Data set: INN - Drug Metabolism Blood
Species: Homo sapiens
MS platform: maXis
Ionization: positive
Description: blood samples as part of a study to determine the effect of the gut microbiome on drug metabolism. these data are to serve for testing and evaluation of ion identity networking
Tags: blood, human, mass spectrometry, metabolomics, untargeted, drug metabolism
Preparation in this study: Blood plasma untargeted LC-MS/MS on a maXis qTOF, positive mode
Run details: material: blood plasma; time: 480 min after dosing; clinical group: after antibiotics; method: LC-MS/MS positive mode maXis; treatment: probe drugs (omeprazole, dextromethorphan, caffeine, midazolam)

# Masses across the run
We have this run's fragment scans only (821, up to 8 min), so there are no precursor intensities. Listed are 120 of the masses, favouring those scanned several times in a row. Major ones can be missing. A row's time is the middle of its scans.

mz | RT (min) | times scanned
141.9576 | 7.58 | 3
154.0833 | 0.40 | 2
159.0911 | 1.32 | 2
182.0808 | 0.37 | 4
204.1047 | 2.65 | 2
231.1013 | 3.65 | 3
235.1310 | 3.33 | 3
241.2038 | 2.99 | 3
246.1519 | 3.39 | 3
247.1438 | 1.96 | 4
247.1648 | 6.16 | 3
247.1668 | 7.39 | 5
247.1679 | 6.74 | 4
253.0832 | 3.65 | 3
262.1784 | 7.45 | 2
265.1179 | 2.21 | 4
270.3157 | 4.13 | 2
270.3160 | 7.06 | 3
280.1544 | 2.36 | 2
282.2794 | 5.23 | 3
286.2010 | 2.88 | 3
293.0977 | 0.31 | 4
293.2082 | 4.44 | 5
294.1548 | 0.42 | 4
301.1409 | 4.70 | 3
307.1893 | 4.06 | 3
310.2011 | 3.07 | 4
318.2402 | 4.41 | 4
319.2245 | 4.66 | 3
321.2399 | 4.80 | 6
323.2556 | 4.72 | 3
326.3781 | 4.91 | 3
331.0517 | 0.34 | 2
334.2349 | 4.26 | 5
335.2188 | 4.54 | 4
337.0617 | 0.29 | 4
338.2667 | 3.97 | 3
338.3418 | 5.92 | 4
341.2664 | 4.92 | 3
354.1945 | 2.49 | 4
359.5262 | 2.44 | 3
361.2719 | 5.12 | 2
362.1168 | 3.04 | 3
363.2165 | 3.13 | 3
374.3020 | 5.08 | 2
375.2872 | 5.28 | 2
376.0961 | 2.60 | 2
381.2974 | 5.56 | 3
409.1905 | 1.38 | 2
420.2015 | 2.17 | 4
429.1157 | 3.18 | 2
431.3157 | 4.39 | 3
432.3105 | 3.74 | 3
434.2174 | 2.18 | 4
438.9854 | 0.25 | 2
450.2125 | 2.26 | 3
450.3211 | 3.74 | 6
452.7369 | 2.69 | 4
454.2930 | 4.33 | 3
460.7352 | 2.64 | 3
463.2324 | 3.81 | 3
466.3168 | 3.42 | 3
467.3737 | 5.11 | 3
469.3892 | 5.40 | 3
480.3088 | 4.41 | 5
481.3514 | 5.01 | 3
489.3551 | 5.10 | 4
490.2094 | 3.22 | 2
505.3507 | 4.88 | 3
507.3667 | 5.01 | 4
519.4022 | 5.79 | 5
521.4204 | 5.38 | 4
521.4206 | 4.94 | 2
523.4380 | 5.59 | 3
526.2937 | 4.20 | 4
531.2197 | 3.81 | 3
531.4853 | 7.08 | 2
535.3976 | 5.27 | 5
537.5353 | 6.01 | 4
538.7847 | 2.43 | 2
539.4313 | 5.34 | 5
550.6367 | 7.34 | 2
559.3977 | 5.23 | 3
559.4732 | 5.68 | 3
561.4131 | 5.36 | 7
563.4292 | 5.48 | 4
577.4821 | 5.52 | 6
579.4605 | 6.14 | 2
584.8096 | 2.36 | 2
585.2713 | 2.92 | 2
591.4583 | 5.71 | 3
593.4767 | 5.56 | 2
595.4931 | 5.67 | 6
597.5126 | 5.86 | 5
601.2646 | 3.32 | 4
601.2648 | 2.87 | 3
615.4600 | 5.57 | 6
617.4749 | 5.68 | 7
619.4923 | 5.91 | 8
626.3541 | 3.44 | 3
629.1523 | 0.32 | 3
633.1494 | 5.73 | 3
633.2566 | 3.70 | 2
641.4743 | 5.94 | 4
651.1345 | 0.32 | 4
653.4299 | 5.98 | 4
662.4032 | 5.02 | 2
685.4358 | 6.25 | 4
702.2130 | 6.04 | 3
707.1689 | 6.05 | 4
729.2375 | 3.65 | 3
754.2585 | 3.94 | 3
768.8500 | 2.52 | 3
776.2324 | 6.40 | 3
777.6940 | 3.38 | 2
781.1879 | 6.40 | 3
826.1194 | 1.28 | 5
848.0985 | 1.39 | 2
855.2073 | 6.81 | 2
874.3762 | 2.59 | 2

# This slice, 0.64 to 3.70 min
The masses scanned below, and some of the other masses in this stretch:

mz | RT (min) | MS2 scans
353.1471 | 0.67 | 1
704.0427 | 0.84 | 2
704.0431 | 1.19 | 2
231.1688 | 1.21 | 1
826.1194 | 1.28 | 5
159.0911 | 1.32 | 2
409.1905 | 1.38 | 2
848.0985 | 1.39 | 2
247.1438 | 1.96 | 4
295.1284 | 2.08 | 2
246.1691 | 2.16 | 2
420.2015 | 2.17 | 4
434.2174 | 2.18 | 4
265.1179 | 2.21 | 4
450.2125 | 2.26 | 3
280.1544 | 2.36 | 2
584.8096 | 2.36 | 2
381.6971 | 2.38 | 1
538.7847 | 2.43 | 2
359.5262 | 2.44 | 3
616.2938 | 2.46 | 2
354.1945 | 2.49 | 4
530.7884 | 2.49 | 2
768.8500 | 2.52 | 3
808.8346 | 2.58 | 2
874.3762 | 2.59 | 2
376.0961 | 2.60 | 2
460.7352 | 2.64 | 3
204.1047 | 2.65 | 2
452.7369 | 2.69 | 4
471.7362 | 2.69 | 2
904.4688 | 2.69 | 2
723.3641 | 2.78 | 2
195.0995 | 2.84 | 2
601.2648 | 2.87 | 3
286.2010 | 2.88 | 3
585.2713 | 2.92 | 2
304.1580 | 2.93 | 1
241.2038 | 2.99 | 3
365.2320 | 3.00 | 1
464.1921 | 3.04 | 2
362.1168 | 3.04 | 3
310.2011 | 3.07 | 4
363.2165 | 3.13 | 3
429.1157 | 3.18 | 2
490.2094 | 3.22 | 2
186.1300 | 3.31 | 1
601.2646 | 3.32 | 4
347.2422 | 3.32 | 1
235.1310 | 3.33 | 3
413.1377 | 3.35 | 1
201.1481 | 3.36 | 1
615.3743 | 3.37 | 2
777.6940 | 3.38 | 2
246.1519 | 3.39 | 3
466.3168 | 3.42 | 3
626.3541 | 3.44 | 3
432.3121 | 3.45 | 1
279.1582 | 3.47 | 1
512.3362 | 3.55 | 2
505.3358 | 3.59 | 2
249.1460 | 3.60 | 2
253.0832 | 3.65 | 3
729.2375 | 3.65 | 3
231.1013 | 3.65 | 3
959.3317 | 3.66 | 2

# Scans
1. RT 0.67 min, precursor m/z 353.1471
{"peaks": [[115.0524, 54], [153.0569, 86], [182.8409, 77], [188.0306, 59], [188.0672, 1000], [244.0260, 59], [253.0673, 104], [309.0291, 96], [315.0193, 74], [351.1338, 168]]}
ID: Ion formula probably C18H22N2NaO4+. This scan alone may not settle the call.
Peak formulas, by exact mass: 188.0306 = C8H7NNaO3+ loss of C10H15NO; 188.0672 = C9H11NNaO2+ loss of C9H11NO2

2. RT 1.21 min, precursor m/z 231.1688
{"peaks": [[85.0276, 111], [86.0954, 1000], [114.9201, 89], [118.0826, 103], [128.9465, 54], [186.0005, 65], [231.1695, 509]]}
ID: Ion C11H23N2O3+, likely [M+H]+ of C11H22N2O3; structure open. Class: Carboxylic acids and derivatives.
Peak formulas, by exact mass: 85.0276 = C4H5O2+ loss of C7H18N2O; 86.0954 = C5H12N+ loss of C6H11NO3; 231.1695 = C11H23N2O3+ precursor

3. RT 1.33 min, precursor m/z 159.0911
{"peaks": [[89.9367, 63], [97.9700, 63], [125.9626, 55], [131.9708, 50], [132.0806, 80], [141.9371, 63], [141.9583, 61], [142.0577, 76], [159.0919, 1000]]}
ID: The ion is C10H11N2+. This scan alone may not settle the call.

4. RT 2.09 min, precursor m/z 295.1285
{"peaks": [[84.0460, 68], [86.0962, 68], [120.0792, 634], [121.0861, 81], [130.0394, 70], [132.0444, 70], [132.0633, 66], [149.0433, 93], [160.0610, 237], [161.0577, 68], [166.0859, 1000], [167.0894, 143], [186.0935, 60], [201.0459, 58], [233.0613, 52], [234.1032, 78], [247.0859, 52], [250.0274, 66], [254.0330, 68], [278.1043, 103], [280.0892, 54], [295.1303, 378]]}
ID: [M+H]+ of C14H18N2O5; best candidate, uncertain: Glutamylphenylalanine, NC(CCC(=O)NC(Cc1ccccc1)C(=O)O)C(=O)O.

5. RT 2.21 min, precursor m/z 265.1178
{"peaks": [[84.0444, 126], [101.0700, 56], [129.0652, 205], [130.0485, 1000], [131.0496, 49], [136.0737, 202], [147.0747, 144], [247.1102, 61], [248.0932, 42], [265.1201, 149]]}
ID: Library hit: Phenylacetylglutamine; C13H16N2O4; [M+H]+; NC(=O)CCC(NC(=O)Cc1ccccc1)C(=O)O.
Peak formulas, by exact mass: 84.0444 = C4H6NO+ loss of C9H11NO3; 101.0700 = C4H9N2O+ loss of C9H8O3; 129.0652 = C5H9N2O2+ loss of C8H8O2; 130.0485 = C5H8NO3+ loss of C8H9NO; 265.1201 = C13H17N2O4+ precursor

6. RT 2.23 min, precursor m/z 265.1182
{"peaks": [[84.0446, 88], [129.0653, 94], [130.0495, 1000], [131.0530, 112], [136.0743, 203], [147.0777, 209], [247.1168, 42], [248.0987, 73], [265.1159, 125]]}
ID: Level 2: Phenylacetylglutamine | C13H16N2O4 | [M+H]+ | NC(=O)CCC(NC(=O)Cc1ccccc1)C(=O)O.
Peak formulas, by exact mass: 84.0446 = C4H6NO+ loss of C9H11NO3; 129.0653 = C5H9N2O2+ loss of C8H8O2; 130.0495 = C5H8NO3+ loss of C8H9NO; 136.0743 = C8H10NO+ loss of C5H7NO3; 265.1159 = C13H17N2O4+ precursor

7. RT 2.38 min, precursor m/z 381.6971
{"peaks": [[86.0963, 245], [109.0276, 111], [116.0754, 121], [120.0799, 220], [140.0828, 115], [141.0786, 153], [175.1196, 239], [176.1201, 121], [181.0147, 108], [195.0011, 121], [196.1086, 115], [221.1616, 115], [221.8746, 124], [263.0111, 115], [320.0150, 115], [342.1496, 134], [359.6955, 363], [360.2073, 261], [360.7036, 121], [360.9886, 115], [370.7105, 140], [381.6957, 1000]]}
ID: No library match. No confident formula. By mass alone: 120.0799 C8H10N+, 86.0963 C5H12N+. Possible markers: 120.0799 (phenylalanine immonium), 86.0963 (leucine or isoleucine immonium).

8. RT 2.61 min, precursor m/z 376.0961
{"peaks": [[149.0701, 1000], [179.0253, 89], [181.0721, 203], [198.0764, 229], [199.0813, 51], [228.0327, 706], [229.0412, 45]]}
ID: [M+H]+ of C17H17N3O5S; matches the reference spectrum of COc1ccc2[nH]c(S(=O)Cc3ncc(C(=O)O)c(OC)c3C)nc2c1.
Peak formulas, by exact mass: 149.0701 = C8H9N2O+; 181.0721 = C9H11NO3+•; 228.0327 = C9H10NO4S+ loss of C8H8N2O

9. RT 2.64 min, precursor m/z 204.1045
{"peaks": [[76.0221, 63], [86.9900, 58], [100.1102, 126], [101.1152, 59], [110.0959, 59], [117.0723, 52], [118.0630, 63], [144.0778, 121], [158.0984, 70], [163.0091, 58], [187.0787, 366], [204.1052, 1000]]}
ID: Ion formula probably C9H18NO2S+. This scan alone may not settle the call.
Peak formulas, by exact mass: 76.0221 = C2H6NS+ loss of C7H12O2; 86.9900 = C3H3OS+ loss of C6H15NO; 110.0959 = C7H12N+ loss of C2H6O2S; 117.0723 = C6H13S+ loss of C3H5NO2; 158.0984 = C8H16NS+ loss of CH2O2; 187.0787 = C9H15O2S+ loss of NH3; 204.1052 = C9H18NO2S+ precursor

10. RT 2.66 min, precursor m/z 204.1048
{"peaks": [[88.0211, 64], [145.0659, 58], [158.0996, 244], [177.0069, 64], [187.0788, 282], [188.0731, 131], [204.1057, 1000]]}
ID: The ion is C9H18NO2S+.
Peak formulas, by exact mass: 88.0211 = C3H6NS+ loss of C6H12O2; 158.0996 = C8H16NS+ loss of CH2O2; 187.0788 = C9H15O2S+ loss of NH3; 188.0731 = C8H14NO2S+ loss of CH4; 204.1057 = C9H18NO2S+ precursor

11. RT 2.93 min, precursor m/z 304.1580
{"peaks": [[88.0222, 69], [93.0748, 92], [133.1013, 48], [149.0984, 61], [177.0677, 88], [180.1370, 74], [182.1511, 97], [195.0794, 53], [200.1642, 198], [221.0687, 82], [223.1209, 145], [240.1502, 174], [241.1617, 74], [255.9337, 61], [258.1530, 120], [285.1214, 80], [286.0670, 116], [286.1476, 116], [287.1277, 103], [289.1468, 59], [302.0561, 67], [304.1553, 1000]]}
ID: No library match. No confident formula. Neutral losses: H2O to 286.1476. By mass alone: 133.1013 C10H13+.

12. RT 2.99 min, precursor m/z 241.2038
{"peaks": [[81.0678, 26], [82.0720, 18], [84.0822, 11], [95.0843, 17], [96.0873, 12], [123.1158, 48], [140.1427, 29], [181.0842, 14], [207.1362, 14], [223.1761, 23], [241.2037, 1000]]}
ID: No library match. No confident formula.

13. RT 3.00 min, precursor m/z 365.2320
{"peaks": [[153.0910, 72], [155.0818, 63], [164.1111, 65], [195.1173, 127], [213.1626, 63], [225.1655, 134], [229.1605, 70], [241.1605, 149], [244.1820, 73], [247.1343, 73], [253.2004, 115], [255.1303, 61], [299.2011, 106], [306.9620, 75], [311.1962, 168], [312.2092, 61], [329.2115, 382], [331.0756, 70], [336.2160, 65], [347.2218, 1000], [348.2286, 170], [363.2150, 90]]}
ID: [M+H]+ of C21H32O5; best candidate, uncertain: Tetrahydrocortisone, CC12CCC(O)CC1CCC1C2C(=O)CC2(C)C1CCC2(O)C(=O)CO.
Ranked candidates for C21H32O5 [M+H]+: Tetrahydrocortisone, CC12CCC(O)CC1CCC1C2C(=O)CC2(C)C1CCC2(O)C(=O)CO, p=56%; 18-Hydroxy-11-dehydrotetrahydrocorticosterone, CC12CCC(O)CC1CCC1C2C(=O)CC2(CO)C(C(=O)CO)CCC12, p=3%; none of these, p=41%
Peak formulas, by exact mass: 153.0910 = C9H13O2+; 213.1626 = C16H21+ loss of C5H12O5; 329.2115 = C21H29O3+ loss of 2 H2O; 347.2218 = C21H31O4+ loss of H2O; 348.2286 = C21H32O4+•

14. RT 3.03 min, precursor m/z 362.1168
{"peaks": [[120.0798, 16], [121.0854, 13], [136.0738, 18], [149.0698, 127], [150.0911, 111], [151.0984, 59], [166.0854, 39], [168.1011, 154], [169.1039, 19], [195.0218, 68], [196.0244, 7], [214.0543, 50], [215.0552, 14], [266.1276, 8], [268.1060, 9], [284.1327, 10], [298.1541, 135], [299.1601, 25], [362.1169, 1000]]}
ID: [M+H]+ of C17H19N3O4S. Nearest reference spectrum Omeprazole sulfone, COc1ccc2[nH]c(S(=O)(=O)Cc3ncc(C)c(OC)c3C)nc2c1; the fit is partial, so an isomer is as likely.
Peak formulas, by exact mass: 120.0798 = C8H10N+; 121.0854 = C5H13O3+; 149.0698 = C8H9N2O+; 150.0911 = C9H12NO+; 151.0984 = C9H13NO+•; 166.0854 = C9H12NO2+ loss of C8H8N2O2S; 168.1011 = C9H14NO2+ loss of C8H6N2O2S; 214.0543 = C12H10N2S+•; 298.1541 = C17H20N3O2+ loss of O2S; 362.1169 = C17H20N3O4S+ precursor

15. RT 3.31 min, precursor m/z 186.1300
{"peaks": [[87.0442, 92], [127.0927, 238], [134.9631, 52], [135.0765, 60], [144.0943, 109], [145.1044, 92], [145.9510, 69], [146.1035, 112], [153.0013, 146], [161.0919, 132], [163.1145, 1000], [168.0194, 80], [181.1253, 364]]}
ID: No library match. No confident formula.

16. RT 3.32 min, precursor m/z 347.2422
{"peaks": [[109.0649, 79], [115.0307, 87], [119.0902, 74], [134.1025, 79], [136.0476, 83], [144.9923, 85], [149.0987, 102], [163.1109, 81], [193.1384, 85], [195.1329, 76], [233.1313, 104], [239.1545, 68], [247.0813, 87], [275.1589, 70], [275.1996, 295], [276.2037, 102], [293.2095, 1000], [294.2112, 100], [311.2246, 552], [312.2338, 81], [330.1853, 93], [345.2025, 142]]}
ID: Ion C18H35O6+, likely [M+H]+ of C18H34O6; structure open.
Ranked candidates for C18H34O6 [M+H]+: Phloionic acid, O=C(O)CCCCCCCC(O)C(O)CCCCCCCC(=O)O, p=39%; CCCCCC(O)C(O)C1OC1C(O)CCCCCCCC(=O)O, p=4%; 13-(2,3-dihydroxycyclopentyl)-6,7-dihydroxytridecanoic acid, O=C(O)CCCCC(O)C(O)CCCCCCC1CCC(O)C1O, p=3%; none of these, p=54%
Peak formulas, by exact mass: 109.0649 = C7H9O+; 163.1109 = C11H15O+; 275.1996 = C18H27O2+; 293.2095 = C18H29O3+ loss of 3 H2O

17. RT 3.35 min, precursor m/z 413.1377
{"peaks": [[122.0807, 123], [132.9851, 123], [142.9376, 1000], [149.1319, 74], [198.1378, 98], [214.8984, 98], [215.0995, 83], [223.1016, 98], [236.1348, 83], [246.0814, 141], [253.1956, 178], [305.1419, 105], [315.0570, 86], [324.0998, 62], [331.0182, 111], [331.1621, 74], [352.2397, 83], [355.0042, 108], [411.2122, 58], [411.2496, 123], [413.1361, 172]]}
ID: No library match. No confident formula. By mass alone: 149.1319 C11H17+, 122.0807 C4H12NO3+.

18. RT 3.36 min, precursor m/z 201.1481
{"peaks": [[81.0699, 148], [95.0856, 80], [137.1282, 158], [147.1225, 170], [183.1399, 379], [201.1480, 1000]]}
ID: Ion formula probably C11H21O3+.

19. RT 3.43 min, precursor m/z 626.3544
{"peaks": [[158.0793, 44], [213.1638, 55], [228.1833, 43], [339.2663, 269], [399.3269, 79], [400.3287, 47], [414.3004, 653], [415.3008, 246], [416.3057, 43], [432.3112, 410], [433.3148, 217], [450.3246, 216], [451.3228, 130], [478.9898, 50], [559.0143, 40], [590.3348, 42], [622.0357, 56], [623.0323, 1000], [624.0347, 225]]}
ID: Ion C32H52NO11+, likely [M+H]+ of C32H51NO11; structure open.

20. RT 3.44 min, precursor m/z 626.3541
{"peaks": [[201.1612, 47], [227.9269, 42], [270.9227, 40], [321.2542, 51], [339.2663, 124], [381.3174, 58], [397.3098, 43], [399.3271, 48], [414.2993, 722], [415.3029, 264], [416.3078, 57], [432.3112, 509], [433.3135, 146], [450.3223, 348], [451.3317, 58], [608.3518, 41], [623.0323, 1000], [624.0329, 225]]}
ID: Ion C32H52NO11+, likely [M+H]+ of C32H51NO11; structure open.

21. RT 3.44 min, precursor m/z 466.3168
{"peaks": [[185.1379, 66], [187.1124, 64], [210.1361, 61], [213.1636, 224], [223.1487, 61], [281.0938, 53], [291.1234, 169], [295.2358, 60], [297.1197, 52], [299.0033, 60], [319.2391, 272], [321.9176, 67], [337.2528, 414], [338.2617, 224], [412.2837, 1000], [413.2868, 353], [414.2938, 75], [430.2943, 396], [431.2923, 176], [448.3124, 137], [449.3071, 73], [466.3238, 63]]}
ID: Tentatively glycocholic acid, CC(CCC(=O)NCC(=O)O)C1CCC2C3C(O)CC4CC(O)CCC4(C)C3CC(O)C12C or a related isomer (C26H43NO6, [M+H]+). This scan alone may not settle the call.
Ranked candidates for C26H43NO6 [M+H]+: glycocholic acid, CC(CCC(=O)NCC(=O)O)C1CCC2C3C(O)CC4CC(O)CCC4(C)C3CC(O)C12C, p=7%; CC(CCC(=O)NCC(=O)O)C1CCC2C3(O)CCC4CC(O)CCC4(C)C3CC(O)C12C, p=5%; glycohyocholic acid, CC(CCC(=O)NCC(=O)O)C1CCC2C3C(O)C(O)C4CC(O)CCC4(C)C3CCC12C, p=5%; CC(CCC(=O)NCC(=O)O)C1CCC2C3CC(O)C4(O)CC(O)CCC4(C)C3CCC12C, p=3%; none of these, p=80%
Peak formulas, by exact mass: 213.1636 = C16H21+; 337.2528 = C24H33O+; 412.2837 = C26H38NO3+ loss of 3 H2O; 430.2943 = C26H40NO4+ loss of 2 H2O

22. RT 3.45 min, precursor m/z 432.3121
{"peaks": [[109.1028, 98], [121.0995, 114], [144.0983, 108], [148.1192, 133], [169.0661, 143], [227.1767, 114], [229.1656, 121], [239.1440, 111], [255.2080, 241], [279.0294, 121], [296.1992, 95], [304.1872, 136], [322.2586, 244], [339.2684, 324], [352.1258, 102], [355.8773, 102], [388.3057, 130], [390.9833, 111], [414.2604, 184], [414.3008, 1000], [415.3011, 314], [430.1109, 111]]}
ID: Ion formula probably C26H42NO4+. Much of the strong signal is not assigned to this ion.

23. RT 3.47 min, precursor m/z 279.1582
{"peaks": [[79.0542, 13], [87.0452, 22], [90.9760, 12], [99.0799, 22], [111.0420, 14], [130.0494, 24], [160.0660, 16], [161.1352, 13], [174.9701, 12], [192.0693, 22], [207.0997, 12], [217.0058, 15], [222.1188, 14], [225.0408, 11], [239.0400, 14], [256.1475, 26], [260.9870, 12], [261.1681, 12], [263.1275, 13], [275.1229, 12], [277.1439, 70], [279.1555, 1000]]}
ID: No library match. No confident formula. By mass alone: 99.0799 C6H11O+, 79.0542 C6H7+.

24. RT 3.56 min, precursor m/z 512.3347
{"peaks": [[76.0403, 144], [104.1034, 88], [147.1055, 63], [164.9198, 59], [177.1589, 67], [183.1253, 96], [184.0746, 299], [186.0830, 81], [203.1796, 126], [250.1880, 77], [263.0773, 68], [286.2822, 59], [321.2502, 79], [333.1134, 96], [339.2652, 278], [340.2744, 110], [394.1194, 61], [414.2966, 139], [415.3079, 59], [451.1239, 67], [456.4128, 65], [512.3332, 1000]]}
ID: Ion formula probably C24H51NO8P+.

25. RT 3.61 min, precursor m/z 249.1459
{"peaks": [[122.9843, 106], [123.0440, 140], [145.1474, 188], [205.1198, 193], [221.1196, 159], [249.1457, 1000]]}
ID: Ion formula probably C13H22NaO3+.

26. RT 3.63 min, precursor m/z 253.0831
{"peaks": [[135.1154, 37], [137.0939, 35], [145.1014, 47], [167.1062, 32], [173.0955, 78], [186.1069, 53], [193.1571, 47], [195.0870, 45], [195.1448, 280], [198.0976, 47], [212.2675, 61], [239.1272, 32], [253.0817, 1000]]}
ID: The ion is C14H14NaO3+. Another ion of the same compound would help confirm this.

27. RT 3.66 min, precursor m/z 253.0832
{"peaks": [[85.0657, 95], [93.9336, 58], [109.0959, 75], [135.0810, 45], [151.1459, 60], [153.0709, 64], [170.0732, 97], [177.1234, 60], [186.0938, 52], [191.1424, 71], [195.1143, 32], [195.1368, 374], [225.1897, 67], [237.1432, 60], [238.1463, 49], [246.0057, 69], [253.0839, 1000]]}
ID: Ion formula probably C14H14NaO3+.

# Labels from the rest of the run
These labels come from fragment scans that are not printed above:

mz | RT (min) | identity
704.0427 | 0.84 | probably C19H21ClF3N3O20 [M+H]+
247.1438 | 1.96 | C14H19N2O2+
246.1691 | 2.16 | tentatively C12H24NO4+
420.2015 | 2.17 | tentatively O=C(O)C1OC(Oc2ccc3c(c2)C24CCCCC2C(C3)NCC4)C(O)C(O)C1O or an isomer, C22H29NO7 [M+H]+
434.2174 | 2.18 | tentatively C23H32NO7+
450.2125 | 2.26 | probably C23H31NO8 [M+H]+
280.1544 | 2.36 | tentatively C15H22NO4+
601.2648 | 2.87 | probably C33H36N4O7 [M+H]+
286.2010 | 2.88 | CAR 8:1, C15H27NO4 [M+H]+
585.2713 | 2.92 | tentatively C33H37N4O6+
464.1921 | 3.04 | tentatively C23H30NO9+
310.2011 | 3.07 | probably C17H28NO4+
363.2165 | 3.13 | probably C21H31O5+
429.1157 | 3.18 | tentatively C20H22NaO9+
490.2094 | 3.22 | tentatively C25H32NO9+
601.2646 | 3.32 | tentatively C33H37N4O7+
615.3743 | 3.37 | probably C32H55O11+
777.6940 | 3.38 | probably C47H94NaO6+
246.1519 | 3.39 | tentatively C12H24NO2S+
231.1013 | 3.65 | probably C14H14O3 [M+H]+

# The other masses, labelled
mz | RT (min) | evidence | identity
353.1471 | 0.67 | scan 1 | tentatively C18H22N2NaO4+
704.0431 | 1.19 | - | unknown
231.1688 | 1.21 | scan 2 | probably C11H22N2O3 [M+H]+
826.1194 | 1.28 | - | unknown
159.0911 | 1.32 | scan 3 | probably C10H11N2+
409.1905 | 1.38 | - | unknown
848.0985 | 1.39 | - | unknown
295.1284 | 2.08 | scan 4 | tentatively Glutamylphenylalanine, C14H18N2O5 [M+H]+
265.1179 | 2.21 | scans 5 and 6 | putatively Phenylacetylglutamine, C13H16N2O4 [M+H]+
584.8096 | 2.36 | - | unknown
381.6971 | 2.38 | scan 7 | unknown
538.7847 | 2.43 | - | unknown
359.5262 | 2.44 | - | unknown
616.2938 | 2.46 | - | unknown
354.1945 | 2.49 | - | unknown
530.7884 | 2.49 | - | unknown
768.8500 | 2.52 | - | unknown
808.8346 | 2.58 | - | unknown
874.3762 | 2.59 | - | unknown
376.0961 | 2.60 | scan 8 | putatively COc1ccc2[nH]c(S(=O)Cc3ncc(C(=O)O)c(OC)c3C)nc2c1, C17H17N3O5S [M+H]+
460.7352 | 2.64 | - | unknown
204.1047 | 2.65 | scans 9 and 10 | tentatively C9H18NO2S+
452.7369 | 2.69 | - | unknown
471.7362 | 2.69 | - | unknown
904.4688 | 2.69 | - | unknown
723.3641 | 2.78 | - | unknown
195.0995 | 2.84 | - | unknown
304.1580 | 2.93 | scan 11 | unknown
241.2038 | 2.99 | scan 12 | unknown
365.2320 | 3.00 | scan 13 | tentatively Tetrahydrocortisone, C21H32O5 [M+H]+
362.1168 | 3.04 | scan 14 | tentatively Omeprazole sulfone or an isomer, C17H19N3O4S [M+H]+
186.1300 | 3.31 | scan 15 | unknown
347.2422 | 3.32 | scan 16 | probably C18H34O6 [M+H]+
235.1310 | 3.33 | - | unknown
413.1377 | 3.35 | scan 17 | unknown
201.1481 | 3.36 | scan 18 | tentatively C11H21O3+
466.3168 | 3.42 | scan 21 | tentatively glycocholic acid or an isomer, C26H43NO6 [M+H]+
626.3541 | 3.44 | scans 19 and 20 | probably C32H51NO11 [M+H]+
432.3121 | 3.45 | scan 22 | tentatively C26H42NO4+ (the spectrum may be mixed)
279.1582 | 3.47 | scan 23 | unknown
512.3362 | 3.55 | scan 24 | tentatively C24H51NO8P+
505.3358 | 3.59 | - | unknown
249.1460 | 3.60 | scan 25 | tentatively C13H22NaO3+
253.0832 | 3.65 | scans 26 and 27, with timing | probably [M+Na]+ of the molecule that gives 231.1013 (C14H14O3)
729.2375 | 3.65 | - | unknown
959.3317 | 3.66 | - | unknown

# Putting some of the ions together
- At 3.65 min, 2 masses probably come from one molecule, C14H14O3: 231.1013 [M+H]+ and 253.0832 [M+Na]+.